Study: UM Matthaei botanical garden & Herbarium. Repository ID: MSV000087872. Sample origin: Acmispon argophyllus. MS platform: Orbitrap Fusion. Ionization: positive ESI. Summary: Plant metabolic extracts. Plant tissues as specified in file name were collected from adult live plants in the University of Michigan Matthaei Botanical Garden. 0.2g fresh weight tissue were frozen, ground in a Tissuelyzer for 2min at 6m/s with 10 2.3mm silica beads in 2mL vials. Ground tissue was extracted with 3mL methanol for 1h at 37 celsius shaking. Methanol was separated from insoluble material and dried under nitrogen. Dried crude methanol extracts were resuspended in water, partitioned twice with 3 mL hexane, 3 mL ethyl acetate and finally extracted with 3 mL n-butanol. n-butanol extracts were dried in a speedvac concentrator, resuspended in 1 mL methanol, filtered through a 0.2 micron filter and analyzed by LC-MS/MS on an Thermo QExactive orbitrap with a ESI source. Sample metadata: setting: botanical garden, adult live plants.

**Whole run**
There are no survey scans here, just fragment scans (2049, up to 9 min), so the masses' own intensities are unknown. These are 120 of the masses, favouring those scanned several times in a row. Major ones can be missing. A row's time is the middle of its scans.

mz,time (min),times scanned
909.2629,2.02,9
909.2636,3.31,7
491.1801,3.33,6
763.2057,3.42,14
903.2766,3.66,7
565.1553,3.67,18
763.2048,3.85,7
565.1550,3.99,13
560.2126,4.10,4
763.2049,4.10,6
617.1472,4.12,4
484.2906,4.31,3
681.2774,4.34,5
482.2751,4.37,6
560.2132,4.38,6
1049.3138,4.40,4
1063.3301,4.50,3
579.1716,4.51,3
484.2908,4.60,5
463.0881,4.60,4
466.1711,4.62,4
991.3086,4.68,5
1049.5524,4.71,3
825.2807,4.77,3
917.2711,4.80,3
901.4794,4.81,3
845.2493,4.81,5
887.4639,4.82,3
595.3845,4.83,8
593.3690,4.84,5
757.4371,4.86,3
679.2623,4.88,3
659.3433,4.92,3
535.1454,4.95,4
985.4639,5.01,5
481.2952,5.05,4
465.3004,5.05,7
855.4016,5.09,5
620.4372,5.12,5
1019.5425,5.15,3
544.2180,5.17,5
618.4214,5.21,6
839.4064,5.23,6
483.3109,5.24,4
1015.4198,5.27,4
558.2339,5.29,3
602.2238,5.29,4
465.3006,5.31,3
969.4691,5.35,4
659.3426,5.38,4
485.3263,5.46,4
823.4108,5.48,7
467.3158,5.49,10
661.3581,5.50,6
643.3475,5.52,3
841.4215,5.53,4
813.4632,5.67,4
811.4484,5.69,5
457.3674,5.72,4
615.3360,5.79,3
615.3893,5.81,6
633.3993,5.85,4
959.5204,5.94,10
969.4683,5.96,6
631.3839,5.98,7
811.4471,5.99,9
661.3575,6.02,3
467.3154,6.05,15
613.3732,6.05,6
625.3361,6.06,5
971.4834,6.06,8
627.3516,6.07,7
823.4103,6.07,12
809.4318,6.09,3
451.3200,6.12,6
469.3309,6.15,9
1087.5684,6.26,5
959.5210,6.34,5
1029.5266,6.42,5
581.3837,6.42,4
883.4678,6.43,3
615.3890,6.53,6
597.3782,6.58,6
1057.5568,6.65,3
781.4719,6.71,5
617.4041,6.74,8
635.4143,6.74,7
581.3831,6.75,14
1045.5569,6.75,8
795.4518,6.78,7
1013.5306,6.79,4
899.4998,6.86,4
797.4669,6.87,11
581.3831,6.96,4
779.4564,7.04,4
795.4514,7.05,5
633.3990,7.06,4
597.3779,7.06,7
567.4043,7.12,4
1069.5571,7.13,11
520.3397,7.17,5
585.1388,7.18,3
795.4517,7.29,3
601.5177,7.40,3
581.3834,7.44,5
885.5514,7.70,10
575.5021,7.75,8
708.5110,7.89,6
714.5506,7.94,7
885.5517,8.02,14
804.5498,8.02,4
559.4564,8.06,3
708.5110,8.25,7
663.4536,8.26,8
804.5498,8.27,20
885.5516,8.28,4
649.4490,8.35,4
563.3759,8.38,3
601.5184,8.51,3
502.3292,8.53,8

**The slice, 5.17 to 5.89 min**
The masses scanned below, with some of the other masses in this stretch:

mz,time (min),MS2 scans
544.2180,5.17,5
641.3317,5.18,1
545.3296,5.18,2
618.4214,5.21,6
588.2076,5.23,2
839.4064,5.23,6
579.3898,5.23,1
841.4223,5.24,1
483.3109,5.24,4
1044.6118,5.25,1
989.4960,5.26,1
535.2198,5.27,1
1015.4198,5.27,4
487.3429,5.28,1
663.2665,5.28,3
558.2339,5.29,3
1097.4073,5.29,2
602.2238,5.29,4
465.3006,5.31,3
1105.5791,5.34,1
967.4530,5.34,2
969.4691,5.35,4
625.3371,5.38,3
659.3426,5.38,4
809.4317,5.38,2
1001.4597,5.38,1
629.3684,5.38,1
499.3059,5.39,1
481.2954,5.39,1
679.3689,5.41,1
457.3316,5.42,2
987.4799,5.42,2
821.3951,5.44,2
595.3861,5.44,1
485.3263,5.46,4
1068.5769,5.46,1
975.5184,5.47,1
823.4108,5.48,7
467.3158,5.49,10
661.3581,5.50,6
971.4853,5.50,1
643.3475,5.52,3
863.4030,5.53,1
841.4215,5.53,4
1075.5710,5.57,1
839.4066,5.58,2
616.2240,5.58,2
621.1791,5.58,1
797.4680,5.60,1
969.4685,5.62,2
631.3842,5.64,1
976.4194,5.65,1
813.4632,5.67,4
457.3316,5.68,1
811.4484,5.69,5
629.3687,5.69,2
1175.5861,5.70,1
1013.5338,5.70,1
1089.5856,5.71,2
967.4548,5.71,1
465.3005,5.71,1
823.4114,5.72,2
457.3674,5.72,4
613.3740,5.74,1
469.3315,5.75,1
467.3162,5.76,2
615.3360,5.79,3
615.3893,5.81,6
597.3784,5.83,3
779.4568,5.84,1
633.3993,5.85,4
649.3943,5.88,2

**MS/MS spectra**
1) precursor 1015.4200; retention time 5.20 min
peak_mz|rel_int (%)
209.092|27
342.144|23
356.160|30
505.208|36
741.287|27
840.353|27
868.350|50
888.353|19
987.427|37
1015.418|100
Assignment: Ion formula probably C53H59N8O13+. Confidence 0.56.
Peak formulas, by exact mass: 209.092 C10H13N2O3+; 342.144 C18H20N3O4+; 356.160 C19H22N3O4+; 888.353 C47H50N7O11+ (loss of C6H9NO2); 987.427 C52H59N8O12+ (loss of CO); 1015.418 C53H59N8O13+ precursor

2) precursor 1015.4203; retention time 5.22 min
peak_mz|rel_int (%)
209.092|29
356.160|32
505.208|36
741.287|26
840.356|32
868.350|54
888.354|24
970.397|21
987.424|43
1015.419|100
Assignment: Ion formula probably C53H59N8O13+. Confidence 0.56.
Peak formulas, by exact mass: 209.092 C10H13N2O3+; 356.160 C19H22N3O4+; 888.354 C47H50N7O11+ (loss of C6H9NO2); 970.397 C52H56N7O12+ (loss of CH3NO); 987.424 C52H59N8O12+ (loss of CO); 1015.419 C53H59N8O13+ precursor

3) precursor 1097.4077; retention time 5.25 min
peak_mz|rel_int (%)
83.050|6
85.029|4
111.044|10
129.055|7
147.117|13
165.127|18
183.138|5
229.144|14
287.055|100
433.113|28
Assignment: Ion formula probably C56H62N6NaO16+. This ion alone may not settle the call. Confidence 0.60.
Peak formulas, by exact mass: 83.050 C5H7O+; 85.029 C4H5O2+; 111.044 C6H7O2+; 129.055 C6H9O3+; 147.117 C11H15+; 165.127 C11H17O+; 183.138 C11H19O2+

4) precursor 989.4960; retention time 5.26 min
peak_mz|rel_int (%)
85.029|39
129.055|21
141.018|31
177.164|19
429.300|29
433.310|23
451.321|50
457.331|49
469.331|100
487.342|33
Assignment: Composition C48H77O21+; not identified further. Confidence 0.99.
Peak formulas, by exact mass: 85.029 C4H5O2+; 129.055 C6H9O3+; 141.018 C6H5O4+; 177.164 C13H21+; 429.300 C27H41O4+; 433.310 C30H41O2+; 451.321 C30H43O3+; 457.331 C29H45O4+; 469.331 C30H45O4+; 487.342 C30H47O5+

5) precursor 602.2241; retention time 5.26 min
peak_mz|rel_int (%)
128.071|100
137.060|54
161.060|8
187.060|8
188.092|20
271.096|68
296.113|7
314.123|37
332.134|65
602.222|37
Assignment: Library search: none. Candidate ion formulas, none certain: C30H36NO12+ 0.50.

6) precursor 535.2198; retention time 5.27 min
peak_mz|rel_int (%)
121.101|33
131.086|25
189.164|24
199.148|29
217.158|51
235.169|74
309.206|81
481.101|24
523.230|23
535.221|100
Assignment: Ion formula probably C27H35O11+. A better scan would help confirm this. Confidence 0.67.
Peak formulas, by exact mass: 121.101 C9H13+; 131.086 C10H11+; 189.164 C14H21+; 199.148 C15H19+; 217.158 C15H21O+; 235.169 C15H23O2+; 309.206 C18H29O4+; 535.221 C27H35O11+ precursor

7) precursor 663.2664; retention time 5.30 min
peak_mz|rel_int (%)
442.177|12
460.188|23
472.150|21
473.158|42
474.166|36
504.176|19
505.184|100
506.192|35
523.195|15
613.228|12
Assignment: Ion formula probably C34H39N4O10+. Confidence 0.50.
Peak formulas, by exact mass: 442.177 C26H24N3O4+; 460.188 C26H26N3O5+; 472.150 C26H22N3O6+ (loss of C8H17NO4); 474.166 C26H24N3O6+ (loss of C8H15NO4); 504.176 C27H26N3O7+ (loss of C7H13NO3); 506.192 C27H28N3O7+ (loss of C7H11NO3); 523.195 C29H31O9+ (loss of C5H8N4O); 613.228 C33H33N4O8+

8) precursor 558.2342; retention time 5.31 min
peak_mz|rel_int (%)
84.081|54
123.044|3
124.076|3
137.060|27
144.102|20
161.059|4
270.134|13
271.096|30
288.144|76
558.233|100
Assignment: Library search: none. Candidate ion formulas, none certain: C29H36NO10+ 0.75; C26H40NO10S+ 0.10. Under C29H36NO10+: fragment formulas: 288.144 C13H22NO6+, 271.096 C16H15O4+, 270.134 C13H20NO5+, 161.059 C10H9O2+, 137.060 C8H9O2+, 123.044 C7H7O2+.

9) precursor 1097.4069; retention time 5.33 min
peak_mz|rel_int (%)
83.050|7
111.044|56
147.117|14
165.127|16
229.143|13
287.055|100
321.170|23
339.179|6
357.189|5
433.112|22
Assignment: Ion formula probably C56H62N6NaO16+. This ion alone may not settle the call. Confidence 0.59.
Peak formulas, by exact mass: 83.050 C5H7O+; 111.044 C6H7O2+; 147.117 C11H15+; 165.127 C11H17O+

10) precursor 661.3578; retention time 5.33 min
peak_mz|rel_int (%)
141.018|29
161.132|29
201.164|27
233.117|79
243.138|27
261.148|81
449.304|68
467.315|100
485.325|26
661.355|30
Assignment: Composition C36H53O11+; not identified further. Confidence 0.99.
Peak formulas, by exact mass: 141.018 C6H5O4+; 161.132 C12H17+; 201.164 C15H21+; 233.117 C14H17O3+; 243.138 C16H19O2+; 261.148 C16H21O3+; 449.304 C30H41O3+; 467.315 C30H43O4+ (loss of C6H10O7); 485.325 C30H45O5+ (loss of C6H8O6); 661.355 C36H53O11+ precursor

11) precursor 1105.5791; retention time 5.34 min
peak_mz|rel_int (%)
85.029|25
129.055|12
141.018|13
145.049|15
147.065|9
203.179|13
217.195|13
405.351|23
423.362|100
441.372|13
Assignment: C54H89O23+; most likely C54H88O23 as [M+H]+. No structure assigned. Confidence 0.98.
Possible structures for C54H88O23 [M+H]+ (probability): Primulic acid, CC1OC(OC2C(OC3CCC4(C)C(CCC5(C)C4CC=C4C6CC(C)(C)CCC6(CO)C(O)CC45C)C3(C)C)OC(C(=O)O)C(OC3OC(COC4OC(CO)C(O)C(O)C4O)C(O)C(O)C3O)C2O)C(O)C(O)C1O (26%); CC1OC(OC2C(OC3OC(CO)C(O)C(O)C3OC3OC(CO)C(O)C(O)C3O)OC(C(=O)OC3CCC4(C)C(CCC5(C)C4CC=C4C6CC(C)(C)CCC6(CO)C(O)CC45C)C3(C)C)C(O)C2O)C(O)C(O)C1O (6%); none of these (68%)
Peak formulas, by exact mass: 85.029 C4H5O2+; 129.055 C6H9O3+; 141.018 C6H5O4+; 145.049 C6H9O4+; 147.065 C6H11O4+; 203.179 C15H23+; 217.195 C16H25+; 405.351 C30H45+; 423.362 C30H47O+; 441.372 C30H49O2+

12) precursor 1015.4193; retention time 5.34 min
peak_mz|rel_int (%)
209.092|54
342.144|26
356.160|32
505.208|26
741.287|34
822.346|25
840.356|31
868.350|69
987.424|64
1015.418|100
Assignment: Ion formula probably C53H59N8O13+. Confidence 0.56.
Peak formulas, by exact mass: 209.092 C10H13N2O3+; 342.144 C18H20N3O4+; 356.160 C19H22N3O4+; 987.424 C52H59N8O12+ (loss of CO); 1015.418 C53H59N8O13+ precursor

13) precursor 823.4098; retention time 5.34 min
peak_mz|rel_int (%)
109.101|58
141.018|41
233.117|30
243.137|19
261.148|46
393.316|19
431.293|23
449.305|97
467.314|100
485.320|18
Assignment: Composition C42H63O16+; not identified further. Confidence 0.99.
Possible structures for C42H62O16 [M+H]+ (probability): CC1(C(=O)O)CC(=O)C2(C)CCC3(C)C(=C2C1)C=CC1C2(C)CCC(OC4OC(C(=O)O)C(O)C(O)C4OC4OC(CO)C(O)C(O)C4O)C(C)(CO)C2CCC13C (in silico) (11%); none of these (89%)
Peak formulas, by exact mass: 109.101 C8H13+; 141.018 C6H5O4+; 233.117 C14H17O3+; 243.137 C16H19O2+; 261.148 C16H21O3+; 393.316 C28H41O+; 431.293 C30H39O2+; 449.305 C30H41O3+; 467.314 C30H43O4+

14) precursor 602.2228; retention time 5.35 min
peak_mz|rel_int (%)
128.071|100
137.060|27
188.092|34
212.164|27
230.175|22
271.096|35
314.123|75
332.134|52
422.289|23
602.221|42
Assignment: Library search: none. Candidate ion formulas, none certain: C30H36NO12+ 0.78. Under C30H36NO12+: fragments: 332.134 C14H22NO8+, 314.123 C14H20NO7+, 271.096 C16H15O4+, 230.175 C12H24NO3+, 212.164 C12H22NO2+, 188.092 C8H14NO4+, 137.060 C8H9O2+, 128.071 C6H10NO2+.

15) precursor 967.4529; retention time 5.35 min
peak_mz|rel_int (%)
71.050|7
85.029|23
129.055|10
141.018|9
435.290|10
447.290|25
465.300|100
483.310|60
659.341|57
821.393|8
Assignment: C48H71O20+; most likely C48H70O20 as [M+H]+. No structure assigned. Confidence 0.89.
Peak formulas, by exact mass: 71.050 C4H7O+; 85.029 C4H5O2+; 129.055 C6H9O3+; 141.018 C6H5O4+; 435.290 C29H39O3+; 447.290 C30H39O3+; 465.300 C30H41O4+; 483.310 C30H43O5+; 659.341 C36H51O11+; 821.393 C42H61O16+ (loss of C6H10O4)

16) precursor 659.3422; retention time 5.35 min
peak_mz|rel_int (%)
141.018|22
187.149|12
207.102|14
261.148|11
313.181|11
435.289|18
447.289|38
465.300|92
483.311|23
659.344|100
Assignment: Composition C36H51O11+; not identified further. Confidence 0.97.
Peak formulas, by exact mass: 141.018 C6H5O4+; 187.149 C14H19+; 207.102 C12H15O3+; 261.148 C16H21O3+; 313.181 C20H25O3+; 435.289 C29H39O3+; 447.289 C30H39O3+; 465.300 C30H41O4+ (loss of C6H10O7); 483.311 C30H43O5+ (loss of C6H8O6); 659.344 C36H51O11+ precursor

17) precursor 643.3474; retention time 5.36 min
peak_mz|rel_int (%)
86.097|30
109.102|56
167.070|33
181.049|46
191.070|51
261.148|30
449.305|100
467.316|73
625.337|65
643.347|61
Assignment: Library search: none. No formula scored well. Mass differences fit H2O to 625.337, C6H8O6 to 467.316. Low-mass fragments fit 109.102 C8H13+, 86.097 C5H12N+.

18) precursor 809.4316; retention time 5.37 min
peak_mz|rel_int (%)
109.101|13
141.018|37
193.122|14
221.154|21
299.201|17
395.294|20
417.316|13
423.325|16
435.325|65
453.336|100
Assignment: Composition C42H65O15+; not identified further. Confidence 0.99.
Peak formulas, by exact mass: 109.101 C8H13+; 141.018 C6H5O4+; 193.122 C12H17O2+; 221.154 C14H21O2+; 299.201 C20H27O2+; 395.294 C27H39O2+; 417.316 C30H41O+; 423.325 C29H43O2+; 435.325 C30H43O2+; 453.336 C30H45O3+

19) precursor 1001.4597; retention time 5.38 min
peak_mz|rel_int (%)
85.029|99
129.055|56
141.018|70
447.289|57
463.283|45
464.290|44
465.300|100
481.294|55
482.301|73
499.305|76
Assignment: Composition C48H73O22+; not identified further. Confidence 0.98.
Peak formulas, by exact mass: 85.029 C4H5O2+; 129.055 C6H9O3+; 141.018 C6H5O4+; 447.289 C30H39O3+; 463.283 C30H39O4+; 464.290 C30H40O4+•; 465.300 C30H41O4+; 481.294 C30H41O5+; 482.301 C30H42O5+•; 499.305 C30H43O6+

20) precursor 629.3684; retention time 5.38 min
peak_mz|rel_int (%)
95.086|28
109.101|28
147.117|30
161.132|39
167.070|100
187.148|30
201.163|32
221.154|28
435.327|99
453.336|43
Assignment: Composition C36H53O9+; not identified further. Confidence 0.97.
Peak formulas, by exact mass: 95.086 C7H11+; 109.101 C8H13+; 147.117 C11H15+; 161.132 C12H17+; 167.070 C9H11O3+; 187.148 C14H19+; 201.163 C15H21+; 221.154 C14H21O2+; 435.327 C30H43O2+ (loss of C6H10O7); 453.336 C30H45O3+ (loss of C6H8O6)

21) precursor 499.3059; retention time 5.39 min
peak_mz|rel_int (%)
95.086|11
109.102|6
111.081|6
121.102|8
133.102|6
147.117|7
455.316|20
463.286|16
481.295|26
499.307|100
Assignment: Composition C30H43O6+; not identified further. Confidence 1.00.
Peak formulas, by exact mass: 95.086 C7H11+; 109.102 C8H13+; 111.081 C7H11O+; 121.102 C9H13+; 133.102 C10H13+; 147.117 C11H15+; 455.316 C29H43O4+ (loss of CO2); 463.286 C30H39O4+ (loss of 2 H2O); 481.295 C30H41O5+ (loss of H2O); 499.307 C30H43O6+ precursor

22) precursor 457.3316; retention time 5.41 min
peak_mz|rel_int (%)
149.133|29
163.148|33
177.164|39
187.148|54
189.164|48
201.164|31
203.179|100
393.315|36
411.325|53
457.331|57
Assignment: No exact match. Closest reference: Maslinic acid, CC1(C)CCC2(C(=O)O)CCC3(C)C(=CCC4C5(C)CC(O)C(O)C(C)(C)C5CCC43C)C2C1 ([M+H]+ 473.3625), shifted by -16.0313 (-CH4). Formula C29H44O4, [M+H]+. The formula is firmer than the structure.
Peak formulas, by exact mass: 163.148 C12H19+; 177.164 C13H21+; 187.148 C14H19+; 189.164 C14H21+; 201.164 C15H21+; 203.179 C15H23+; 393.315 C28H41O+ (loss of CH2O2 + H2O); 411.325 C28H43O2+ (loss of CH2O2); 457.331 C29H45O4+ precursor

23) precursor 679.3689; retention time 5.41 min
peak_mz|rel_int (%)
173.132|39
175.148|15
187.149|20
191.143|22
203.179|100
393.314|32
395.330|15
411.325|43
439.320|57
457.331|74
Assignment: C36H55O12+; most likely C36H54O12 as [M+H]+. No structure assigned. Confidence 0.96.
Peak formulas, by exact mass: 173.132 C13H17+; 175.148 C13H19+; 187.149 C14H19+; 191.143 C13H19O+; 203.179 C15H23+; 393.314 C28H41O+; 395.330 C28H43O+; 411.325 C28H43O2+; 439.320 C29H43O3+; 457.331 C29H45O4+

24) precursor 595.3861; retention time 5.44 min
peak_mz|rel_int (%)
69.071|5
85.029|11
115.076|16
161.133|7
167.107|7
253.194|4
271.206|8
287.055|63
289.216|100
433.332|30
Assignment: C33H55O9+; most likely C33H54O9 as [M+H]+. No structure assigned. Confidence 0.86.
Peak formulas, by exact mass: 69.071 C5H9+; 85.029 C4H5O2+; 115.076 C6H11O2+; 161.133 C12H17+; 167.107 C10H15O2+; 253.194 C19H25+; 271.206 C19H27O+; 287.055 C15H11O6+; 289.216 C19H29O2+; 433.332 C27H45O4+ (loss of C6H10O5)

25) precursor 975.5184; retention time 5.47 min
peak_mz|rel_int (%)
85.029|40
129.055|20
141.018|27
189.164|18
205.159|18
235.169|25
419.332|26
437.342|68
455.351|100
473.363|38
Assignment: Tentatively CC1OC(OC2C(OC3C(OC4CCC5(C)C(CCC6(C)C5CC=C5C7CC(C)(CO)C(O)C(O)C7(C)CCC56C)C4(C)CO)OC(C(=O)O)C(O)C3O)OC(CO)C(O)C2O)C(O)C(O)C1O or a related isomer (C48H78O20, [M+H]+). Confidence 0.51.
Peak formulas, by exact mass: 85.029 C4H5O2+; 129.055 C6H9O3+; 141.018 C6H5O4+; 189.164 C14H21+; 205.159 C14H21O+; 235.169 C15H23O2+; 419.332 C30H43O+; 437.342 C30H45O2+; 455.351 C30H47O3+; 473.363 C30H49O4+

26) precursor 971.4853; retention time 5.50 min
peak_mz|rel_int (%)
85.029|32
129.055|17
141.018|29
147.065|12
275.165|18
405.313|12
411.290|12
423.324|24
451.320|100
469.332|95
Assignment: Tentatively CC1OC(OC2C(OC3C(OC4CCC5(C)C(CCC6(C)C5CC=C5C7CC(C)(C(=O)O)CC(=O)C7(C)CCC56C)C4(C)CO)OC(C(=O)O)C(O)C3O)OC(CO)C(O)C2O)C(O)C(O)C1O or a related isomer (C48H74O20, [M+H]+). Confidence 0.51.
Peak formulas, by exact mass: 85.029 C4H5O2+; 129.055 C6H9O3+; 141.018 C6H5O4+; 147.065 C6H11O4+; 275.165 C17H23O3+; 411.290 C27H39O3+; 423.324 C29H43O2+; 451.320 C30H43O3+; 469.332 C30H45O4+

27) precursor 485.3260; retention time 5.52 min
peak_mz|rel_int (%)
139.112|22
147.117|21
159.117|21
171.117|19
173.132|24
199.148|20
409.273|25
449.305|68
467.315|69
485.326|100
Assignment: Composition C30H45O5+; not identified further. Confidence 1.00.
Peak formulas, by exact mass: 139.112 C9H15O+; 147.117 C11H15+; 159.117 C12H15+; 171.117 C13H15+; 173.132 C13H17+; 199.148 C15H19+; 409.273 C27H37O3+ (loss of C3H8O2); 449.305 C30H41O3+ (loss of 2 H2O); 467.315 C30H43O4+ (loss of H2O); 485.326 C30H45O5+ precursor

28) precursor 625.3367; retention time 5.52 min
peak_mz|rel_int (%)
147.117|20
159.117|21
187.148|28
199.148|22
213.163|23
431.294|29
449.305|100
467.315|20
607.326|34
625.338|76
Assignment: Composition C36H49O9+; not identified further. Confidence 0.92.
Peak formulas, by exact mass: 147.117 C11H15+; 159.117 C12H15+; 187.148 C14H19+; 199.148 C15H19+; 213.163 C16H21+; 431.294 C30H39O2+ (loss of C6H10O7); 449.305 C30H41O3+ (loss of C6H8O6); 467.315 C30H43O4+ (loss of C6H6O5); 607.326 C36H47O8+ (loss of H2O); 625.338 C36H49O9+ precursor

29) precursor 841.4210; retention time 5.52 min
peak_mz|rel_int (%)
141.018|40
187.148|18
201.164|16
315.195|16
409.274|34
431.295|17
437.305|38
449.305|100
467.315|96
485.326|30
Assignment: C42H65O17+; most likely C42H64O17 as [M+H]+. No structure assigned. Confidence 0.98.
Possible structures for C42H64O17 [M+H]+ (probability): CC1(C(=O)O)CC(=O)C2(C)CCC3(C)C(=CC(O)C4C5(C)CCC(OC6OC(C(=O)O)C(O)C(O)C6OC6OC(CO)C(O)C(O)C6O)C(C)(CO)C5CCC43C)C2C1 (10%); none of these (90%)
Peak formulas, by exact mass: 141.018 C6H5O4+; 187.148 C14H19+; 201.164 C15H21+; 315.195 C20H27O3+; 409.274 C27H37O3+; 431.295 C30H39O2+; 437.305 C29H41O3+; 449.305 C30H41O3+; 467.315 C30H43O4+; 485.326 C30H45O5+

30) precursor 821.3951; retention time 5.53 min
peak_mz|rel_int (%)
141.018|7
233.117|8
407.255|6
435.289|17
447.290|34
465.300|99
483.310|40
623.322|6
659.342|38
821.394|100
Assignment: Composition C42H61O16+; not identified further. Confidence 0.98.
Peak formulas, by exact mass: 141.018 C6H5O4+; 233.117 C14H17O3+; 435.289 C29H39O3+; 447.290 C30H39O3+; 465.300 C30H41O4+; 483.310 C30H43O5+; 623.322 C36H47O9+ (loss of C6H14O7); 659.342 C36H51O11+ (loss of C6H10O5); 821.394 C42H61O16+ precursor

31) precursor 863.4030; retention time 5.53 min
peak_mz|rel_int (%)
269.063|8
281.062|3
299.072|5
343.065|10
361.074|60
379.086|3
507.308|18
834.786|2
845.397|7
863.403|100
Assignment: Comes out with scan 29, and together they fit one molecule, C42H64O17, as [M+H]+ there and [M+Na]+ here. So this ion is probably C42H64NaO17+.
Peak formulas, by exact mass: 269.063 C10H14NaO7+; 281.062 C11H14NaO7+; 299.072 C20H11O3+; 361.074 C12H18NaO11+; 507.308 C30H44NaO5+; 845.397 C42H62NaO16+ (loss of H2O); 863.403 C42H64NaO17+ precursor

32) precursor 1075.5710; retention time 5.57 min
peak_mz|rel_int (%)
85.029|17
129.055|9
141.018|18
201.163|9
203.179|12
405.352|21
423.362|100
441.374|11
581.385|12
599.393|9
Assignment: [M+H]+ of C53H86O22; probably CC1OC(OC2CC(C)(C)CC3C4=CCC5C6(C)CCC(OC7OC(C(=O)O)C(O)C(O)C7OC7OC(CO)C(O)C(O)C7OC7OCC(O)C(O)C7O)C(C)(CO)C6CCC5(C)C4(C)CCC23C)C(O)C(O)C1O or a near isomer. Confidence 0.83.
Peak formulas, by exact mass: 85.029 C4H5O2+; 129.055 C6H9O3+; 141.018 C6H5O4+; 201.163 C15H21+; 203.179 C15H23+; 405.352 C30H45+; 423.362 C30H47O+; 441.374 C30H49O2+; 599.393 C36H55O7+

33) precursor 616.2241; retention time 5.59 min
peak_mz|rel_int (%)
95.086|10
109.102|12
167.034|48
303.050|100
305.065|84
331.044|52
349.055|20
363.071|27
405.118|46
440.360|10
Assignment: C27H38NO15+; most likely C27H34O15 as [M+NH4]+. No structure assigned. Confidence 0.92.
Peak formulas, by exact mass: 95.086 C7H11+; 109.102 C8H13+; 167.034 C8H7O4+; 303.050 C15H11O7+; 305.065 C15H13O7+; 331.044 C16H11O8+; 349.055 C16H13O9+; 363.071 C17H15O9+; 405.118 C20H21O9+

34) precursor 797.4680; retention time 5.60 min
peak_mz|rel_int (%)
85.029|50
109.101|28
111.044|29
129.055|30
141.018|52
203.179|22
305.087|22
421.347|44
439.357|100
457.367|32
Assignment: C42H69O14+; most likely C42H68O14 as [M+H]+. No structure assigned. Confidence 0.96.
Peak formulas, by exact mass: 85.029 C4H5O2+; 109.101 C8H13+; 111.044 C6H7O2+; 129.055 C6H9O3+; 141.018 C6H5O4+; 203.179 C15H23+; 305.087 C12H17O9+; 421.347 C30H45O+; 439.357 C30H47O2+; 457.367 C30H49O3+

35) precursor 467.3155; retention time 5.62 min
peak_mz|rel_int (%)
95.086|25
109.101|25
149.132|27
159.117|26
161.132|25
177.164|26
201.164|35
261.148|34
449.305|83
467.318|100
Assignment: Composition C30H43O4+; not identified further. Confidence 1.00.
Peak formulas, by exact mass: 95.086 C7H11+; 109.101 C8H13+; 159.117 C12H15+; 161.132 C12H17+; 177.164 C13H21+; 201.164 C15H21+; 261.148 C16H21O3+; 449.305 C30H41O3+ (loss of H2O); 467.318 C30H43O4+ precursor

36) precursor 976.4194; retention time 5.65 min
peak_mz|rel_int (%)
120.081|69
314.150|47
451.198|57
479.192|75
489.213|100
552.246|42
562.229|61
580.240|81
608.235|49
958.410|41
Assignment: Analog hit: Legumenin | CC(C)C1NC(=O)C2NC(=O)C(Cc3ccc(O)cc3)NC(=O)C3CCCN3C(=O)C3CC(Oc4ccc(cc4)CC(NC1=O)C(=O)NC(C(C)O)C(=O)NC(C(=O)O)Cc1cn2c2ccccc12)C(=O)N3 | [M+H]+ | delta -15.9949 | -O. That gives C50H57N9O12 ([M+H]+). Probably one oxygen fewer (a deoxy form); the site is not known.
Peak formulas, by exact mass: 120.081 C8H10N+; 314.150 C17H20N3O3+; 958.410 C50H56N9O11+ (loss of H2O)

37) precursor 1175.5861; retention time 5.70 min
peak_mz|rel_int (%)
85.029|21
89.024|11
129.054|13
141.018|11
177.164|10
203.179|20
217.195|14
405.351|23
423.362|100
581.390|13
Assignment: Ion formula probably C57H91O25+. Confidence 0.78.
Peak formulas, by exact mass: 85.029 C4H5O2+; 89.024 C3H5O3+; 129.054 C6H9O3+; 141.018 C6H5O4+; 177.164 C13H21+; 203.179 C15H23+; 217.195 C16H25+; 405.351 C30H45+; 423.362 C30H47O+

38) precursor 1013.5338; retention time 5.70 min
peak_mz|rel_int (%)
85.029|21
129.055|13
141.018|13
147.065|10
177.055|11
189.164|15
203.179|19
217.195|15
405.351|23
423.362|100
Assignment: Composition C51H81O20+; not identified further. Confidence 0.93.
Possible structures for C51H80O20 [M+H]+ (probability): CC1OC(OC2C(OC3C(OC4CCC5(C)C(CCC6(C)C5CC=C5C7CC(C)(C)CC(OC=CC(=O)O)C7(C)CCC56C)C4(C)CO)OC(C(=O)O)C(O)C3O)OC(CO)C(O)C2O)C(O)C(O)C1O (19%); none of these (81%)
Peak formulas, by exact mass: 85.029 C4H5O2+; 129.055 C6H9O3+; 141.018 C6H5O4+; 147.065 C6H11O4+; 177.055 C10H9O3+; 189.164 C14H21+; 203.179 C15H23+; 217.195 C16H25+; 405.351 C30H45+; 423.362 C30H47O+

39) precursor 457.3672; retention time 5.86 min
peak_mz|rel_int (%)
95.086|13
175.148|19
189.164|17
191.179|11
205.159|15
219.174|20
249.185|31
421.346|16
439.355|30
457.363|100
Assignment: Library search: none. No formula scored well. Mass differences fit 2 H2O to 421.346. Low-mass fragments fit 95.086 C7H11+.

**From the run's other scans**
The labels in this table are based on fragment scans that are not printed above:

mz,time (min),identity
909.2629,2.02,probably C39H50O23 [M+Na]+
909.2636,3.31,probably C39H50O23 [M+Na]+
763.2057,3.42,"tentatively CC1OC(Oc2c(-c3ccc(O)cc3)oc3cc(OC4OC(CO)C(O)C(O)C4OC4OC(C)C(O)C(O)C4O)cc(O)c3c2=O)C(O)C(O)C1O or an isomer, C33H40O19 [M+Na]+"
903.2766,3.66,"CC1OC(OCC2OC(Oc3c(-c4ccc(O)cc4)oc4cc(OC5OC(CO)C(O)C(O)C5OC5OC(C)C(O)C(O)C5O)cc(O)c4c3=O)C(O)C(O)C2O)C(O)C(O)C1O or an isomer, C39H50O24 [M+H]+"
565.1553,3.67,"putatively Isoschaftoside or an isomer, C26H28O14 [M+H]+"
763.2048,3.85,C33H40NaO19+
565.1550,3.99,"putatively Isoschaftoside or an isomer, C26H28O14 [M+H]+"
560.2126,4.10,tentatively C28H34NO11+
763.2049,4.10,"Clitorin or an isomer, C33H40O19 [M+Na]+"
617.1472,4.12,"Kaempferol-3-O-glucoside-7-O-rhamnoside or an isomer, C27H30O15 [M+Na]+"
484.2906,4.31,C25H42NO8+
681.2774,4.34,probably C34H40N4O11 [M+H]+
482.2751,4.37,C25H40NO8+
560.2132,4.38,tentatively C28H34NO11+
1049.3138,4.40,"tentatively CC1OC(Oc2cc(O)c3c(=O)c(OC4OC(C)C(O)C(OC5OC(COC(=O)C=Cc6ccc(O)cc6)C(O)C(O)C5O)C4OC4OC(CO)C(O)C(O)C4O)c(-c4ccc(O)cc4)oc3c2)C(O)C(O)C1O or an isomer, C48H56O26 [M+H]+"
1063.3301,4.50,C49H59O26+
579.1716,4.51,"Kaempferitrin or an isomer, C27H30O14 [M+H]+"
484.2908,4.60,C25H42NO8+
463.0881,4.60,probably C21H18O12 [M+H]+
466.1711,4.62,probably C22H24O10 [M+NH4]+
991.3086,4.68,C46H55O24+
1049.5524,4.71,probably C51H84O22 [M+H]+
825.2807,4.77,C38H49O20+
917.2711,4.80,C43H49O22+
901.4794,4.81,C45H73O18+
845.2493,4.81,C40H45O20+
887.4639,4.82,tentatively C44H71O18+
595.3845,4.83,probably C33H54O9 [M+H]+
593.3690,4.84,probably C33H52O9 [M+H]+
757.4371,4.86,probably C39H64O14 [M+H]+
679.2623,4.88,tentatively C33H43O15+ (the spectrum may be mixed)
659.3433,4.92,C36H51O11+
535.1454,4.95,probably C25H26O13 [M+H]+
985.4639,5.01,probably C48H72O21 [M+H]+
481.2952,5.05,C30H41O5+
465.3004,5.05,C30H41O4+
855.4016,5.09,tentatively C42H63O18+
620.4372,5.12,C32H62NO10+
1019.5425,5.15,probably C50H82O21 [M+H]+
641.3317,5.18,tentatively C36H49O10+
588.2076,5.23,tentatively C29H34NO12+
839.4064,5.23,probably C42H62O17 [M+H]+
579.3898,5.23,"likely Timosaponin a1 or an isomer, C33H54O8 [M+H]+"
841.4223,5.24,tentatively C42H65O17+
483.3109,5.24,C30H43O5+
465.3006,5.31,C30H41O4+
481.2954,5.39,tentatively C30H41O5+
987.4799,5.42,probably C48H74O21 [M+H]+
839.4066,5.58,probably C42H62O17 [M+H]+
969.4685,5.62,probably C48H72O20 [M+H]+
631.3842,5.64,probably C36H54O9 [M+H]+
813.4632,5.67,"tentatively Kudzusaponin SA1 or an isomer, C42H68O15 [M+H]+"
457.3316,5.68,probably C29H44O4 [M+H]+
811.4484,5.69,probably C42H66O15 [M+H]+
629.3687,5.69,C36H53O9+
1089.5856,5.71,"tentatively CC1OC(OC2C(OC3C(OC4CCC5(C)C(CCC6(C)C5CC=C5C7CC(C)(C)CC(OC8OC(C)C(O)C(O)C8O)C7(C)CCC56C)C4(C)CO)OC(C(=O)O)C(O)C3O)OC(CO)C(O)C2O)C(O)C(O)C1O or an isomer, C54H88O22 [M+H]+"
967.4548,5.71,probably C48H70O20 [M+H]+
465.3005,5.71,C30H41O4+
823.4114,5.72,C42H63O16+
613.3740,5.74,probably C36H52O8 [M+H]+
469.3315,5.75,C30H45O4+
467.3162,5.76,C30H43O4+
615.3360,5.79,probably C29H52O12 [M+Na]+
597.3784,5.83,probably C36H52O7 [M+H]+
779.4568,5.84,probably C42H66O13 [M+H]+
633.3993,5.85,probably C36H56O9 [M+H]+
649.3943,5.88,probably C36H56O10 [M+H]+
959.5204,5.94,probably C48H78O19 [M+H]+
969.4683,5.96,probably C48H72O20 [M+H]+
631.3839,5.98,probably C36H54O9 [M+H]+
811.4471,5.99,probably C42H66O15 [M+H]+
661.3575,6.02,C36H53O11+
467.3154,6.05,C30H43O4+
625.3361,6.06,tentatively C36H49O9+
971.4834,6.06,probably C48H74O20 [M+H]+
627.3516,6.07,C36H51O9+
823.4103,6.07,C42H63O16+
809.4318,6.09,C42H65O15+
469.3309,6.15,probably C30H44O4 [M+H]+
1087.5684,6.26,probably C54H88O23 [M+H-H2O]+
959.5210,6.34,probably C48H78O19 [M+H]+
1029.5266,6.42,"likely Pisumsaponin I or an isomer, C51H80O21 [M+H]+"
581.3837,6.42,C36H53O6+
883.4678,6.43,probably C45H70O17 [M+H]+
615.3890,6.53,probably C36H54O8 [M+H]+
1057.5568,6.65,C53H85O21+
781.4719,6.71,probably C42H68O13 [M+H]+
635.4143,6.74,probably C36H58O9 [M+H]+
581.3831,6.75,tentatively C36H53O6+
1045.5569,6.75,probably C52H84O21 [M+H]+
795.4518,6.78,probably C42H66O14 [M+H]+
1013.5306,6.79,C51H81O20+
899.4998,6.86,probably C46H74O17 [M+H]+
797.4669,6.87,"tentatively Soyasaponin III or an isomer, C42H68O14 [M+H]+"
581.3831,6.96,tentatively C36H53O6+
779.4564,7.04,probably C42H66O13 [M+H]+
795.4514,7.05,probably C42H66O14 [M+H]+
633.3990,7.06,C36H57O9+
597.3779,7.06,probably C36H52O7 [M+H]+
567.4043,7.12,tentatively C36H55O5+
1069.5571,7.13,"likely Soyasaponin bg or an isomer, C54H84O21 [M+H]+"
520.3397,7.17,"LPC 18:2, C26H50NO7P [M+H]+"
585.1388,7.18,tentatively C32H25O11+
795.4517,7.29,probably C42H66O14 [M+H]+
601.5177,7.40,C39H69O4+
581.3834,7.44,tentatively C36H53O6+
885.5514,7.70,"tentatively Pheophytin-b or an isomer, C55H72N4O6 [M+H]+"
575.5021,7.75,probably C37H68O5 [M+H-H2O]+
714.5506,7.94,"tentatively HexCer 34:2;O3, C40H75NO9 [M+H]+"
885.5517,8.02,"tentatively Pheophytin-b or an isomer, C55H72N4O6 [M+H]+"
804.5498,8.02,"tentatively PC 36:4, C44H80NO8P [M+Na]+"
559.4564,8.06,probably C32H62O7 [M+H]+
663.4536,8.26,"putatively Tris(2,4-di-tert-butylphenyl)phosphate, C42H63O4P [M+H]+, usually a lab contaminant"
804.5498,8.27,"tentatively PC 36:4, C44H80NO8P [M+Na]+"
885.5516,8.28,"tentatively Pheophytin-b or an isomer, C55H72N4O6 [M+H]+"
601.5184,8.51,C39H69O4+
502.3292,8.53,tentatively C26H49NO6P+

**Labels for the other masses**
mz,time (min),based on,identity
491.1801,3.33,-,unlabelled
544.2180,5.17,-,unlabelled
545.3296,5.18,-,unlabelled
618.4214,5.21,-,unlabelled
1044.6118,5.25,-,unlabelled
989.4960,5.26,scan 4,C48H77O21+
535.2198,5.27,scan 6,tentatively C27H35O11+
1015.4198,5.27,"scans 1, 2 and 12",tentatively C53H59N8O13+
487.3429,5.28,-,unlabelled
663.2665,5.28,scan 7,tentatively C34H39N4O10+
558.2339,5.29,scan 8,unlabelled
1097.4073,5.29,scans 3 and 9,tentatively C56H62N6NaO16+
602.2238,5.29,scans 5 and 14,unlabelled
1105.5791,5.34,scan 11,probably C54H88O23 [M+H]+
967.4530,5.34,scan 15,probably C48H70O20 [M+H]+
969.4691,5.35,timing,probably [M+H-H2O]+ of the molecule that gives 987.4799 (C48H74O21)
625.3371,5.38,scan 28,C36H49O9+
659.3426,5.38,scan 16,C36H51O11+
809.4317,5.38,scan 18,C42H65O15+
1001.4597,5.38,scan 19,C48H73O22+
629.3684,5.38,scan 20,C36H53O9+
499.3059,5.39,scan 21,C30H43O6+
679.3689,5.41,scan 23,probably C36H54O12 [M+H]+
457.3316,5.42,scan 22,probably C29H44O4 [M+H]+
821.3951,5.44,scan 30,C42H61O16+
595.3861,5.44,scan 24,probably C33H54O9 [M+H]+
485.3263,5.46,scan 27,C30H45O5+
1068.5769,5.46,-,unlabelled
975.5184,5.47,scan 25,"tentatively CC1OC(OC2C(OC3C(OC4CCC5(C)C(CCC6(C)C5CC=C5C7CC(C)(CO)C(O)C(O)C7(C)CCC56C)C4(C)CO)OC(C(=O)O)C(O)C3O)OC(CO)C(O)C2O)C(O)C(O)C1O or an isomer, C48H78O20 [M+H]+"
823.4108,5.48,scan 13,C42H63O16+
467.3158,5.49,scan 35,C30H43O4+
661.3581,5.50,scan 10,C36H53O11+
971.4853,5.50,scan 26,"tentatively CC1OC(OC2C(OC3C(OC4CCC5(C)C(CCC6(C)C5CC=C5C7CC(C)(C(=O)O)CC(=O)C7(C)CCC56C)C4(C)CO)OC(C(=O)O)C(O)C3O)OC(CO)C(O)C2O)C(O)C(O)C1O or an isomer, C48H74O20 [M+H]+"
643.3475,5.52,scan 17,unlabelled
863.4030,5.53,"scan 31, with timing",probably [M+Na]+ of the molecule that gives 841.4215 (C42H64O17)
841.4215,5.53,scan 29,probably C42H64O17 [M+H]+
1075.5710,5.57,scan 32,"likely CC1OC(OC2CC(C)(C)CC3C4=CCC5C6(C)CCC(OC7OC(C(=O)O)C(O)C(O)C7OC7OC(CO)C(O)C(O)C7OC7OCC(O)C(O)C7O)C(C)(CO)C6CCC5(C)C4(C)CCC23C)C(O)C(O)C1O or an isomer, C53H86O22 [M+H]+"
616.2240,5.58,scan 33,probably C27H34O15 [M+NH4]+
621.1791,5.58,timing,probably [M+Na]+ of the molecule that gives 616.2240 (C27H34O15)
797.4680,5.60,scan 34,probably C42H68O14 [M+H]+
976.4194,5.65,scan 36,probably C50H57N9O12 [M+H]+
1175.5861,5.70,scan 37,tentatively C57H91O25+
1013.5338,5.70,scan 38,C51H81O20+
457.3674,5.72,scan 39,unlabelled
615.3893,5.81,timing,probably [M+H-H2O]+ of the molecule that gives 633.3993 (C36H56O9)
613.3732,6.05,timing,probably [M+H-H2O]+ of the molecule that gives 631.3839 (C36H54O9)
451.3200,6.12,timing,probably [M+H-H2O]+ of the molecule that gives 469.3309 (C30H44O4)
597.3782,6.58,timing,probably [M+H-H2O]+ of the molecule that gives 615.3890 (C36H54O8)
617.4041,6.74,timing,probably [M+H-H2O]+ of the molecule that gives 635.4143 (C36H58O9)
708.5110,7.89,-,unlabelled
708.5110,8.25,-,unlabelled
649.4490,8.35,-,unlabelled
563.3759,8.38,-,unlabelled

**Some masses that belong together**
- At 5.42 min, 2 masses probably come from one molecule, C48H74O21: 987.4799 [M+H]+ and 969.4691 [M+H-H2O]+.
- At 5.53 min, 2 masses probably come from one molecule, C42H64O17: 841.4215 [M+H]+ and 863.4030 [M+Na]+.
- At 5.58 min, 2 masses probably come from one molecule, C27H34O15: 616.2240 [M+NH4]+ and 621.1791 [M+Na]+.
- At 5.85 min, 2 masses probably come from one molecule, C36H56O9: 633.3993 [M+H]+ and 615.3893 [M+H-H2O]+.
- At 5.98 min, 2 masses probably come from one molecule, C36H54O9: 631.3839 [M+H]+ and 613.3732 [M+H-H2O]+.
- At 6.15 min, 2 masses probably come from one molecule, C30H44O4: 469.3309 [M+H]+ and 451.3200 [M+H-H2O]+.
- At 6.53 min, 2 masses probably come from one molecule, C36H54O8: 615.3890 [M+H]+ and 597.3782 [M+H-H2O]+.
- At 6.74 min, 2 masses probably come from one molecule, C36H58O9: 635.4143 [M+H]+ and 617.4041 [M+H-H2O]+.